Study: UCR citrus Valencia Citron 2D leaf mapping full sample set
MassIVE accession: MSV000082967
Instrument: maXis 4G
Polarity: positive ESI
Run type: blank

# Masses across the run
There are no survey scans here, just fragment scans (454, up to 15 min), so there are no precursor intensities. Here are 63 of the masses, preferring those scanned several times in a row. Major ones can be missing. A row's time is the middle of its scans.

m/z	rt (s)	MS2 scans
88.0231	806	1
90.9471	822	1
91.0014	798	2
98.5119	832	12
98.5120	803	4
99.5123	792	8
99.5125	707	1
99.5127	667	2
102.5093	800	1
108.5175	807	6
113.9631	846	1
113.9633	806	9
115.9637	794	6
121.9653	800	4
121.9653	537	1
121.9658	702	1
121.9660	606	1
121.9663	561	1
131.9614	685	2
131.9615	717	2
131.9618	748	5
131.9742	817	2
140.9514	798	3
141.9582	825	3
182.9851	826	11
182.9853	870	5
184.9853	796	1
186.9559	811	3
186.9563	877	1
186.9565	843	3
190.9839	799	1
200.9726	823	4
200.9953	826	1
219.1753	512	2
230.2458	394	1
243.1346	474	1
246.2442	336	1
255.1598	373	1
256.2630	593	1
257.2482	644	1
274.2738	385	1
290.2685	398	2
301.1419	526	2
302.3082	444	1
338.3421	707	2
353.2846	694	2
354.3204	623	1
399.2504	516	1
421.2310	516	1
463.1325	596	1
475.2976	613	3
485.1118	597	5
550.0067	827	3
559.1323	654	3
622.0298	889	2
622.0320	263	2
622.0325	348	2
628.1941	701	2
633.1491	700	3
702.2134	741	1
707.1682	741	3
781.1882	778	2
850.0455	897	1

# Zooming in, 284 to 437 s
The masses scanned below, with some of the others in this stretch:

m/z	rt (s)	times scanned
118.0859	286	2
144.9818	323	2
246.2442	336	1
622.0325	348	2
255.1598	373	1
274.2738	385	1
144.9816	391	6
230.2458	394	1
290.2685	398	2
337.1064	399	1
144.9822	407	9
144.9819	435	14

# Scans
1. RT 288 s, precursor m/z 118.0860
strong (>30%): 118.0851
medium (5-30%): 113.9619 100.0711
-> The ion is C5H12NO2+. This scan alone may not settle the call.

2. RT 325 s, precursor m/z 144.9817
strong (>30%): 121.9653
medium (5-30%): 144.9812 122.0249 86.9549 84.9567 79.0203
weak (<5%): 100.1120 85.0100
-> Ion formula probably C5H2N2NaS+. This scan alone may not settle the call. Much of the strong signal is not assigned to this ion.

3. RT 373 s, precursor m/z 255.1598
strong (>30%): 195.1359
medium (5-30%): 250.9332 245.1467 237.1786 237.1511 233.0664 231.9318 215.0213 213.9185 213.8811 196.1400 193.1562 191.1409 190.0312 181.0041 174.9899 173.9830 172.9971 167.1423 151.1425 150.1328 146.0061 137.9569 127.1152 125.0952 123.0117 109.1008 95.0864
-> Ion formula probably C14H23O4+. Estimated probability 0.57.
Peak formulas, by exact mass:
- 195.1359 C12H19O2+
- 191.1409 C13H19O+
- 167.1423 C11H19O+
- 125.0952 C8H13O+
- 109.1008 C8H13+
- 95.0864 C7H11+

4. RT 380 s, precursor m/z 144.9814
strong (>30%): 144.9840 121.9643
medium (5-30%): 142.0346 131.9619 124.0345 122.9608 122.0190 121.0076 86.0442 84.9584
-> Reads as inorganic or metal-containing ion. This scan alone may not settle the call. Estimated probability 0.57.

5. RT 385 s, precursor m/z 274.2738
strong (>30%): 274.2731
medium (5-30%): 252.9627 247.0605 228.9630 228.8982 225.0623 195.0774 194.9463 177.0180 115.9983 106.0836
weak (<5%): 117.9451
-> Ion formula probably C16H36NO2+.

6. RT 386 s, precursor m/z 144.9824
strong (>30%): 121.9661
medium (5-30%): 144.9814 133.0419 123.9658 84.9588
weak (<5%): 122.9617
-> Ion formula probably C5H2N2NaS+. This scan alone may not settle the call. Much of the strong signal is not assigned to this ion.

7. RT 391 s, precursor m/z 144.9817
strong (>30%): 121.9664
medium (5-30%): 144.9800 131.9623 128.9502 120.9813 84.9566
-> Ion formula probably C5H2N2NaS+. This scan alone may not settle the call. Much of the strong signal is not assigned to this ion.

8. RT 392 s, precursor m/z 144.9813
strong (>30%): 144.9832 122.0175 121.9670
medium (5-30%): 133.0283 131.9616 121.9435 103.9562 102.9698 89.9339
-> Reads as inorganic or metal-containing ion. Estimated probability 0.80.

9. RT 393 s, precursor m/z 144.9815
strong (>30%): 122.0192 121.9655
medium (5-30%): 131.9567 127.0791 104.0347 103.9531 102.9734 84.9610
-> Reads as inorganic or metal-containing ion. Estimated probability 0.80.

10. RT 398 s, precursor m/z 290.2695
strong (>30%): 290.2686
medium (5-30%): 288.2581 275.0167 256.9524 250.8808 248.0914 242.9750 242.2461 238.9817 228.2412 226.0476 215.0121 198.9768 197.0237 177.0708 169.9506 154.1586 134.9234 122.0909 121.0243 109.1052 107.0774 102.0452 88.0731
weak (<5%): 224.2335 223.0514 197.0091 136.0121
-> Ion formula probably C16H36NO3+.

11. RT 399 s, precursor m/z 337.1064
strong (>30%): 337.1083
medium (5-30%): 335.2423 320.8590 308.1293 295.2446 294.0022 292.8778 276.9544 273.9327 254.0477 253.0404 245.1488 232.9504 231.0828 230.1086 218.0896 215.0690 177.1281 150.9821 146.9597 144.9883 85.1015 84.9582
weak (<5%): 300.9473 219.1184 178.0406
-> Ion formula probably C20H17O5+. This ion alone may not settle the call.

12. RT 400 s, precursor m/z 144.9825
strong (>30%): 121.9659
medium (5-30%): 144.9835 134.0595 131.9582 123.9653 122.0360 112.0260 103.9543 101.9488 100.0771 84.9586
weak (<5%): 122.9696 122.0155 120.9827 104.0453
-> Reads as inorganic or metal-containing ion. Estimated probability 0.80.

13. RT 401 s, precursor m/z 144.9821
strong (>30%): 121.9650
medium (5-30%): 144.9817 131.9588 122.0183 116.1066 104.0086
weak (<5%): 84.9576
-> Ion formula probably C5H2N2NaS+. This scan alone may not settle the call. Much of the strong signal is not assigned to this ion.

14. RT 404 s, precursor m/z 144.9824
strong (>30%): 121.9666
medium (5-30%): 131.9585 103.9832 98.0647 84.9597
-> Ion formula probably C5H2N2NaS+. This scan alone may not settle the call. Much of the strong signal is not assigned to this ion.

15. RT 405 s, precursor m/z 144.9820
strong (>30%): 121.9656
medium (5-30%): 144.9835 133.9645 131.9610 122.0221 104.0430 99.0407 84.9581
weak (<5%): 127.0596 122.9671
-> Ion formula probably C2H7ClO3P+. This scan alone may not settle the call. Much of the strong signal is not assigned to this ion.

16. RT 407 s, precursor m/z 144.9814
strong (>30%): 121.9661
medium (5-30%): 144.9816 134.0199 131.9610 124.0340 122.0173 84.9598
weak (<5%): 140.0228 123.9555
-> Reads as inorganic or metal-containing ion. Estimated probability 0.80.

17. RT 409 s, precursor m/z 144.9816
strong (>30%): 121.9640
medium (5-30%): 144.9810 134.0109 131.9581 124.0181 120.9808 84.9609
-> Ion formula probably C2H7ClO3P+. This scan alone may not settle the call. Much of the strong signal is not assigned to this ion.

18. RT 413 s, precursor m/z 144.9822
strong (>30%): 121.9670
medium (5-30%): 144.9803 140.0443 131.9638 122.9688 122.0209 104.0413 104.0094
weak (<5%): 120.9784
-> Reads as inorganic or metal-containing ion. Estimated probability 0.80.

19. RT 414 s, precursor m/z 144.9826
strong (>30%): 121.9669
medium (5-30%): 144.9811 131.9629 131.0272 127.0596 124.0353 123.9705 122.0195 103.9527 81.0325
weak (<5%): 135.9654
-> Reads as inorganic or metal-containing ion. Estimated probability 0.80.

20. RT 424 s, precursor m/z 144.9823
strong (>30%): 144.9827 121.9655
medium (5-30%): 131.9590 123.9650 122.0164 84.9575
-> Reads as inorganic or metal-containing ion. Estimated probability 0.80.

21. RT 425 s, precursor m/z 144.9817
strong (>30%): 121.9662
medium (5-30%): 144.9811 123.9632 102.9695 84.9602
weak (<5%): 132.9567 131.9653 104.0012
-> Reads as inorganic or metal-containing ion. Estimated probability 0.80.

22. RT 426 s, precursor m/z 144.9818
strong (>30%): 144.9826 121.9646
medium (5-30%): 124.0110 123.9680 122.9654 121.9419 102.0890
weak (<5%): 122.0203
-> Ion formula probably C5H2N2NaS+. This scan alone may not settle the call. Much of the strong signal is not assigned to this ion.

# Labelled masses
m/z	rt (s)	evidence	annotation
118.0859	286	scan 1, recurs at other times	probably C5H12NO2+ (perhaps background, or a peak's tail)
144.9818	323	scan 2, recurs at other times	tentatively C5H2N2NaS+ (the spectrum may be mixed) (perhaps background, or a peak's tail)
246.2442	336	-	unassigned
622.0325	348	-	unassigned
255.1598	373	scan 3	tentatively C14H23O4+
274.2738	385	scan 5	tentatively C16H36NO2+
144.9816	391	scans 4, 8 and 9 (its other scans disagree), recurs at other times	probably an inorganic or metal-containing ion (perhaps background, or a peak's tail)
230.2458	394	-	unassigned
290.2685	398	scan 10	tentatively C16H36NO3+
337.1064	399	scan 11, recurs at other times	tentatively C20H17O5+ (perhaps background, or a peak's tail)
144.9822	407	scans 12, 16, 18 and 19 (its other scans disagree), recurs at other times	probably an inorganic or metal-containing ion (perhaps background, or a peak's tail)
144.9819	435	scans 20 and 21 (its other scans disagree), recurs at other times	probably an inorganic or metal-containing ion (perhaps background, or a peak's tail)